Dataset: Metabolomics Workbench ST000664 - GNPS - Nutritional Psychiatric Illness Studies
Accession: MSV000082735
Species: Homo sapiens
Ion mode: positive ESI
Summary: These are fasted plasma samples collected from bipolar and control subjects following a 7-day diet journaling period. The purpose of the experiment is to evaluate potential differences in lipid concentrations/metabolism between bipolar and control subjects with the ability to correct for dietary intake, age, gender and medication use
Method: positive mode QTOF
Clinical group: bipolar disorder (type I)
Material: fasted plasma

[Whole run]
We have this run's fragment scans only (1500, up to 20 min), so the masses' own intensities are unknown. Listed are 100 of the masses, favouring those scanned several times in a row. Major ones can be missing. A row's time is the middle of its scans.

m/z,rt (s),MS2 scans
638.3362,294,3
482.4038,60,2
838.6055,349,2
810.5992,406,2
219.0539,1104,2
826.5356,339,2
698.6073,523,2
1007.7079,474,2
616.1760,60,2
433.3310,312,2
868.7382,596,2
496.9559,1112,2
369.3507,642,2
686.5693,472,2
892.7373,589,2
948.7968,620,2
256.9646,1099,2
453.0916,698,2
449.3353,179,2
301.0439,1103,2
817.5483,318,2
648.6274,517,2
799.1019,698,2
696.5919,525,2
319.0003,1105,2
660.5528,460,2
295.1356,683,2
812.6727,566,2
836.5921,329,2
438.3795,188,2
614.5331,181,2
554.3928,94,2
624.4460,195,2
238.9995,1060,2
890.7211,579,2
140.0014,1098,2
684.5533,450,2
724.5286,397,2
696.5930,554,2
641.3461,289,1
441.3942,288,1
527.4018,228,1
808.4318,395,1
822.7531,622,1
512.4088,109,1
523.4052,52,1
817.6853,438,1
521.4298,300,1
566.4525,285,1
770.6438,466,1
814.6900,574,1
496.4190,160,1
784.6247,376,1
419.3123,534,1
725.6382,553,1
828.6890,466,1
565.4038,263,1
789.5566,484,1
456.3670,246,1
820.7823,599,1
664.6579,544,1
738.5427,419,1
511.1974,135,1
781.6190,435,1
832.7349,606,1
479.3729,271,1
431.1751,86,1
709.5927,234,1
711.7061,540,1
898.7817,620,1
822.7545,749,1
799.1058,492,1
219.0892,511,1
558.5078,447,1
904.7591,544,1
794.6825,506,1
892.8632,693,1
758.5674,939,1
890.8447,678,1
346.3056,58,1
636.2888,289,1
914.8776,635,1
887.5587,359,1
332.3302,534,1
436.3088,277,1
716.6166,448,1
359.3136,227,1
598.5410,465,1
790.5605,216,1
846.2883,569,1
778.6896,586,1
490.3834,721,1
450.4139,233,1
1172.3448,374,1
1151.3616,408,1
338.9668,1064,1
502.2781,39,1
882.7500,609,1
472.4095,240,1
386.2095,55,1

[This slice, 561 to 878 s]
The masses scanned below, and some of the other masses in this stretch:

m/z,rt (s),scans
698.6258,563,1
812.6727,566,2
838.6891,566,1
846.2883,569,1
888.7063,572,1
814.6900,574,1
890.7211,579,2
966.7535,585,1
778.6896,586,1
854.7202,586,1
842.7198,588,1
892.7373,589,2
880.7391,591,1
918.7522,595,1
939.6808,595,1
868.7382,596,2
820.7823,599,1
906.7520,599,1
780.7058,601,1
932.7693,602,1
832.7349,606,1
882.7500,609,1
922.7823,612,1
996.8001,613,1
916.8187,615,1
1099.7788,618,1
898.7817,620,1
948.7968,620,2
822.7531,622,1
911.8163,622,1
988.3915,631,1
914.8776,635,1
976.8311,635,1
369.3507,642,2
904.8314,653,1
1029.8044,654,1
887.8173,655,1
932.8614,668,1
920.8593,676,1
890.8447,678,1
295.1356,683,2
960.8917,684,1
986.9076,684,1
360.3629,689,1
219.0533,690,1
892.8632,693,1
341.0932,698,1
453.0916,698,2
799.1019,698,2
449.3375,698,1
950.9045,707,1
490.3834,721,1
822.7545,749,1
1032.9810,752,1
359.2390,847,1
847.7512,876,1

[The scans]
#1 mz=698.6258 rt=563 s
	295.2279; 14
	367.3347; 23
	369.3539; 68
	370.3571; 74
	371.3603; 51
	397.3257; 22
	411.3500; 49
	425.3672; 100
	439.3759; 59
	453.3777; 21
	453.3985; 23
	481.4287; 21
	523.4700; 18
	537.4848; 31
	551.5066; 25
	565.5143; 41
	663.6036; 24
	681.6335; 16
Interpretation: Lipid: TG 39:0 (C42H80O6, [M+NH4]+). Sum composition; the individual chains are not resolved.
Assigned peaks: 295.2279: C18H31O3+; 367.3347: C27H43+; 369.3539: C27H45+; 411.3500: C25H47O4+; 481.4287: C30H57O4+; 523.4700: C33H63O4+; 551.5066: C35H67O4+

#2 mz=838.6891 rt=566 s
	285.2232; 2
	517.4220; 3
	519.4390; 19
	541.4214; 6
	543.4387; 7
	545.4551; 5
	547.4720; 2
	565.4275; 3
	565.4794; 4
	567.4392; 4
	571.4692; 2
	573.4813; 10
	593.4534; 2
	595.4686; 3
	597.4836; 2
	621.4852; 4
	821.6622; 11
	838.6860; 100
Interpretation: triacylglycerol; TG 50:7; C53H88O6; [M+NH4]+.
Assigned peaks: 285.2232: C20H29O+; 519.4390: C33H59O4+; 543.4387: C35H59O4+; 545.4551: C35H61O4+; 547.4720: C35H63O4+; 565.4275: C37H57O4+; 567.4392: C37H59O4+; 621.4852: C41H65O4+; 821.6622: C53H89O6+; 838.6860: C53H92NO6+ (precursor)

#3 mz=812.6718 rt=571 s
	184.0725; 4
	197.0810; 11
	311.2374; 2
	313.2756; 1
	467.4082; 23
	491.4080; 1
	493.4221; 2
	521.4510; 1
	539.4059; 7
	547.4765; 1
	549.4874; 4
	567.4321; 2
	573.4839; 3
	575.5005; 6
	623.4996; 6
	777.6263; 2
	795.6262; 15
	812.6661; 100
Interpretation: Lipid: TG 48:6 (C51H86O6, [M+NH4]+).
Assigned peaks: 197.0810: C10H13O4+; 311.2374: C22H31O+; 313.2756: C19H37O3+; 467.4082: C29H55O4+; 491.4080: C31H55O4+; 549.4874: C35H65O4+; 575.5005: C37H67O4+

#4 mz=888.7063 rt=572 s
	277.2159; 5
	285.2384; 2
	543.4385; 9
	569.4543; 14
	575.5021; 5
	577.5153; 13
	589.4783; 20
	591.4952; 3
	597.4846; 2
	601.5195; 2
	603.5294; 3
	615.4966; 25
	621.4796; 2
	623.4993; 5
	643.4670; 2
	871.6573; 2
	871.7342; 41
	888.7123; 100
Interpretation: Level 3: TG 54:10 | C57H90O6 | [M+NH4]+.
Assigned peaks: 277.2159: C18H29O2+; 543.4385: C35H59O4+; 569.4543: C37H61O4+; 575.5021: C37H67O4+; 601.5195: C39H69O4+; 615.4966: C39H67O5+; 888.7123: C57H94NO6+ (precursor)

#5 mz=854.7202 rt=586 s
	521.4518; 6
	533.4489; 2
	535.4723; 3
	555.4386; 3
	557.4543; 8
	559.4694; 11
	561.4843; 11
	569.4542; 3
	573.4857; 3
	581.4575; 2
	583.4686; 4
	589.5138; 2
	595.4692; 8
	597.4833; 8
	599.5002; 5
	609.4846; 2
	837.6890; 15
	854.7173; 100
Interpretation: Formula only (level 4): ion C54H96NO6+; adduct uncertain.
Assigned peaks: 535.4723: C34H63O4+; 555.4386: C36H59O4+; 557.4543: C36H61O4+; 559.4694: C36H63O4+; 569.4542: C37H61O4+; 573.4857: C37H65O4+; 581.4575: C38H61O4+; 595.4692: C39H63O4+; 854.7173: C54H96NO6+ (precursor)

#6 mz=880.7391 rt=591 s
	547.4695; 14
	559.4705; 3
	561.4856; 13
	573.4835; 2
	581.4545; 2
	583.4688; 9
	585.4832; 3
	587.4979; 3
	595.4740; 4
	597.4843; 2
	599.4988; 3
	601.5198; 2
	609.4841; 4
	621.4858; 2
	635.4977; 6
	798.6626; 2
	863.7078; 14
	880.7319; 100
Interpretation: Level 3: TG 53:7 | C56H94O6 | [M+NH4]+.
Assigned peaks: 547.4695: C35H63O4+; 559.4705: C36H63O4+; 561.4856: C36H65O4+; 581.4545: C38H61O4+; 595.4740: C39H63O4+; 601.5198: C39H69O4+; 621.4858: C41H65O4+; 798.6626: C50H88NO6+; 880.7319: C56H98NO6+ (precursor)

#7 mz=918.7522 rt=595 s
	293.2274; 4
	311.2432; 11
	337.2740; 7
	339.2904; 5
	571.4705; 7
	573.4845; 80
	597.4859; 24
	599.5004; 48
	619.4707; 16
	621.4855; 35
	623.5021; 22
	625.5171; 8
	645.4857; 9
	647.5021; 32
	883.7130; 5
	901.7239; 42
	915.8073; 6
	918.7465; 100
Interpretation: [M+NH4]+ of TG 56:9, C59H96O6 (rule-based lipid annotation).
Assigned peaks: 293.2274: C22H29+; 337.2740: C21H37O3+; 339.2904: C21H39O3+; 571.4705: C37H63O4+; 597.4859: C39H65O4+; 599.5004: C39H67O4+; 619.4707: C41H63O4+; 621.4855: C41H65O4+; 623.5021: C41H67O4+; 625.5171: C41H69O4+; 645.4857: C43H65O4+; 647.5021: C43H67O4+; 883.7130: C59H95O5+; 901.7239: C59H97O6+; 918.7465: C59H100NO6+ (precursor)

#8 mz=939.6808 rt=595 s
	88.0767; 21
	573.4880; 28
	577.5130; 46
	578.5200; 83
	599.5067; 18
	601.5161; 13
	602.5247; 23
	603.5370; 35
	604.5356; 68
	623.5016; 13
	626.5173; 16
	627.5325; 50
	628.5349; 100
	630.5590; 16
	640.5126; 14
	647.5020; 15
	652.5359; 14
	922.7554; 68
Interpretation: Comes out with scan 7, and together they fit one molecule, C59H96O6, as [M+NH4]+ there and [M+K]+ here. That would make the ion C59H96KO6+.
Assigned peaks: 573.4880: C37H65O4+; 577.5130: C39H70K+; 578.5200: C39H71K+•; 599.5067: C39H67O4+; 601.5161: C39H69O4+; 602.5247: C39H70O4+•; 603.5370: C39H71O4+; 604.5356: C41H73K+•; 626.5173: C43H71K+•; 627.5325: C41H71O4+; 628.5349: C43H73K+•; 630.5590: C41H74O4+•; 652.5359: C45H73K+•

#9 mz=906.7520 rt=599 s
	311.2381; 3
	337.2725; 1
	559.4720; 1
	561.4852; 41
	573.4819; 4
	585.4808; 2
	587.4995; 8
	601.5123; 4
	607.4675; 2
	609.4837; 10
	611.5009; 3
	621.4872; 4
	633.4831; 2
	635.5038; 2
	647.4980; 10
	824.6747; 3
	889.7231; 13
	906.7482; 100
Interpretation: Level 3: TG 55:8 | C58H96O6 | [M+NH4]+.
Assigned peaks: 311.2381: C22H31O+; 561.4852: C36H65O4+; 611.5009: C40H67O4+; 621.4872: C41H65O4+; 635.5038: C42H67O4+; 824.6747: C52H90NO6+; 906.7482: C58H100NO6+ (precursor)

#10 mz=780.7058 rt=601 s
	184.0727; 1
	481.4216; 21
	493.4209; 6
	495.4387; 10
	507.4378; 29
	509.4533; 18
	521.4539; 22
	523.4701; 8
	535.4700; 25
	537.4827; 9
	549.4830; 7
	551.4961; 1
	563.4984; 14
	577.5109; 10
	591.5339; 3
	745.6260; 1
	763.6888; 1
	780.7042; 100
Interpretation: Ion formula C48H94NO6+; adduct and structure open. A better scan would help confirm this.

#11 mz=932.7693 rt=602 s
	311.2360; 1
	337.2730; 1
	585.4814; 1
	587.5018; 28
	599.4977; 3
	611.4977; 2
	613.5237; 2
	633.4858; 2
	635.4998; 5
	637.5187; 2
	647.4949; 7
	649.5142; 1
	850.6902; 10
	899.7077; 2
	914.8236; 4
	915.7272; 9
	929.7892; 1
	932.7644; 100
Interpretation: The ion is best explained as C60H102NO6+.
Assigned peaks: 311.2360: C22H31O+; 337.2730: C21H37O3+; 587.5018: C38H67O4+; 633.4858: C42H65O4+; 637.5187: C42H69O4+; 647.4949: C42H65NO4+•; 850.6902: C54H92NO6+; 932.7644: C60H102NO6+ (precursor)

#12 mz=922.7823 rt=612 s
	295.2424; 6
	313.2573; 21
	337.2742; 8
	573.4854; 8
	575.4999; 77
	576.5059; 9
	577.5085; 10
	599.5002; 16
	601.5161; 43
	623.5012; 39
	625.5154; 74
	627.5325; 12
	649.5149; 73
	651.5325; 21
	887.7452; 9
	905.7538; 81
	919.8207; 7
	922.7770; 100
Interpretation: Level 4: C59H104NO6+.
Assigned peaks: 295.2424: C22H31+; 337.2742: C21H37O3+; 573.4854: C37H65O4+; 577.5085: C36H67NO4+•; 601.5161: C39H69O4+; 623.5012: C41H67O4+; 627.5325: C41H71O4+; 651.5325: C43H71O4+; 887.7452: C59H99O5+; 922.7770: C59H104NO6+ (precursor)

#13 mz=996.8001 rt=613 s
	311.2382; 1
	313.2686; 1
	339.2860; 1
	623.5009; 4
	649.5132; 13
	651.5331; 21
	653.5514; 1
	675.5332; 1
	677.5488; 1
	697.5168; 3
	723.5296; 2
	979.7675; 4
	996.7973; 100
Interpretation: [M+NH4]+ of TG 62:12, C65H102O6 (rule-based lipid annotation).
Assigned peaks: 311.2382: C22H31O+; 623.5009: C41H67O4+; 651.5331: C43H71O4+; 697.5168: C47H69O4+; 996.7973: C65H106NO6+ (precursor)

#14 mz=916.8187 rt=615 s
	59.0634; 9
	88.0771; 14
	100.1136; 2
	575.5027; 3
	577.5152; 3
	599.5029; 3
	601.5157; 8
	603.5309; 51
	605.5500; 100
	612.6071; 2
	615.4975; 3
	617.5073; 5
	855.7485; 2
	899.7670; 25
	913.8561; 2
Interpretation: Best ion formula, uncertain: C58H108NO6+.

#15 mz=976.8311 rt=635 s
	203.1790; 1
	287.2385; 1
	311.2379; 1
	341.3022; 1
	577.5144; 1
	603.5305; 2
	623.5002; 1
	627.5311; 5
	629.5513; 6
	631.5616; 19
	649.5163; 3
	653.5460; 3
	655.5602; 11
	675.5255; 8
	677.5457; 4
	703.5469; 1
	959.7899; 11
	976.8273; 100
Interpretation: The ion is best explained as C63H110NO6+.
Assigned peaks: 203.1790: C15H23+; 287.2385: C20H31O+; 311.2379: C22H31O+; 623.5002: C41H67O4+; 629.5513: C41H73O4+; 649.5163: C43H69O4+; 675.5255: C44H69NO4+•; 976.8273: C63H110NO6+ (precursor)

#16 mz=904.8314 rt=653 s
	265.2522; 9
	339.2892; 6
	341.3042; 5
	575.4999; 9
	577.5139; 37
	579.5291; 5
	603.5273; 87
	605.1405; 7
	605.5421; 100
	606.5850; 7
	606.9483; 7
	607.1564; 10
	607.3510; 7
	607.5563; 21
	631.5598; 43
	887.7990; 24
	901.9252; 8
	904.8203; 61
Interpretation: Formula only (level 4): ion C57H110NO6+; adduct uncertain.
Assigned peaks: 265.2522: C18H33O+; 339.2892: C21H39O3+; 341.3042: C21H41O3+; 605.5421: C38H71NO4+•; 606.5850: C39H76NO3+

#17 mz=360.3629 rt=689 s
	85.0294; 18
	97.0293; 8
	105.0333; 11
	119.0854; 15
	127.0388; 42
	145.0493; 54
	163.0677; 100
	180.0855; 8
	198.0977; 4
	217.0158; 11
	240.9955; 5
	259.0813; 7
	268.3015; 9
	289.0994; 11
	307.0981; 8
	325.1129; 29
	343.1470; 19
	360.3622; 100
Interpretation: Fragments with one fitting formula: 119.0854 C9H11+, 97.0293 C5H5O2+, 85.0294 C4H5O2+.

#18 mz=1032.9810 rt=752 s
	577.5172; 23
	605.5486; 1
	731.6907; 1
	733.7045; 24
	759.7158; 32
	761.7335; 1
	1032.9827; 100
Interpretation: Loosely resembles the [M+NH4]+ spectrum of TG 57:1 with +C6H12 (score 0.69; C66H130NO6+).

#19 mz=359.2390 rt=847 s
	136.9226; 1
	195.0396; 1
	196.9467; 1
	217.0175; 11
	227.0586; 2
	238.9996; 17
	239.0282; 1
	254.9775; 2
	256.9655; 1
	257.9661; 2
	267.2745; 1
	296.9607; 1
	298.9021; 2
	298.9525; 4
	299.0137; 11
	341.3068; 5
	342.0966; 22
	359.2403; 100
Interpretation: Best ion formula, uncertain: C17H36NaO6+. This ion alone may not settle the call.

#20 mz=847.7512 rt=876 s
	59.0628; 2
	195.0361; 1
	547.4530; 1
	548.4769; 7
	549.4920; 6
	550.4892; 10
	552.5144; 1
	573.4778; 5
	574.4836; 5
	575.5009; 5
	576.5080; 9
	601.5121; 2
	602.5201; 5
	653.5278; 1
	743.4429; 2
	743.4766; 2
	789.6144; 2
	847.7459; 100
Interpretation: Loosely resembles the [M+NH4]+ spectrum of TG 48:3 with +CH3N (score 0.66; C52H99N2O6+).

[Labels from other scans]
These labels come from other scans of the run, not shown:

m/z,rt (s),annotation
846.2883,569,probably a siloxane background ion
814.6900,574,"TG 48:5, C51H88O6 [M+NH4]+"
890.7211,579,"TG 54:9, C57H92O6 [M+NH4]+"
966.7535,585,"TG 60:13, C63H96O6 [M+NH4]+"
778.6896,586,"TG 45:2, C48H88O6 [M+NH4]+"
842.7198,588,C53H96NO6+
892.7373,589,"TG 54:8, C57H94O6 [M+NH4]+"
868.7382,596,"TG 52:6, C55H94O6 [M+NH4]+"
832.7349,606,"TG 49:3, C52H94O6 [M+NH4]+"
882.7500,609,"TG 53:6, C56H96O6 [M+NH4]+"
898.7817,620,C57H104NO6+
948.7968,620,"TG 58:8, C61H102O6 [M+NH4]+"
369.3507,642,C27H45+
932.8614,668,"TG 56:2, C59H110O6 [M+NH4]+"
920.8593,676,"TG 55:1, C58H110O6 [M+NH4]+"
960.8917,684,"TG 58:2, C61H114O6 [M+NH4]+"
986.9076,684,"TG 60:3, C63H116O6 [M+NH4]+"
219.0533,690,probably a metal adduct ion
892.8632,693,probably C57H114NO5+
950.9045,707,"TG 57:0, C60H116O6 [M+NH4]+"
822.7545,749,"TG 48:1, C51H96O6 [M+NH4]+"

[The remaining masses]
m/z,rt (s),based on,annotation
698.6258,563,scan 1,"TG 39:0, C42H80O6 [M+NH4]+"
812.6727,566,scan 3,"TG 48:6, C51H86O6 [M+NH4]+"
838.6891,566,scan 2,"TG 50:7, C53H88O6 [M+NH4]+"
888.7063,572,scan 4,"TG 54:10, C57H90O6 [M+NH4]+"
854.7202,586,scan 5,C54H96NO6+
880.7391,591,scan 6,"TG 53:7, C56H94O6 [M+NH4]+"
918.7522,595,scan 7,"TG 56:9, C59H96O6 [M+NH4]+"
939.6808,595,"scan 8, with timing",probably [M+K]+ of the molecule that gives 918.7522 (TG 56:9)
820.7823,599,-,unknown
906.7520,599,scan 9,"TG 55:8, C58H96O6 [M+NH4]+"
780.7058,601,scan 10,probably C48H94NO6+
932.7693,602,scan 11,C60H102NO6+
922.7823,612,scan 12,C59H104NO6+
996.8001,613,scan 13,"TG 62:12, C65H102O6 [M+NH4]+"
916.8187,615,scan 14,perhaps an isotope peak of C58H108NO6+
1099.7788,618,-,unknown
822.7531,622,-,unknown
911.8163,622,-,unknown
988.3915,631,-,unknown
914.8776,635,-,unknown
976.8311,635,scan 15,C63H110NO6+
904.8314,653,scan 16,C57H110NO6+
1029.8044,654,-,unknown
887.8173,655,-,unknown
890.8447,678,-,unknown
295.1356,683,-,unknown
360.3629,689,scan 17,unknown
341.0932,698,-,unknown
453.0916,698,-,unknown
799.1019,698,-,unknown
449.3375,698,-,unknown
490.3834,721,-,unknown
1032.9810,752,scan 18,unknown
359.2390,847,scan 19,tentatively C17H36NaO6+
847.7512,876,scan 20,unknown

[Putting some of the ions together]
- At 595 s, 2 masses probably come from one molecule, TG 56:9 (C59H96O6): 918.7522 [M+NH4]+ and 939.6808 [M+K]+.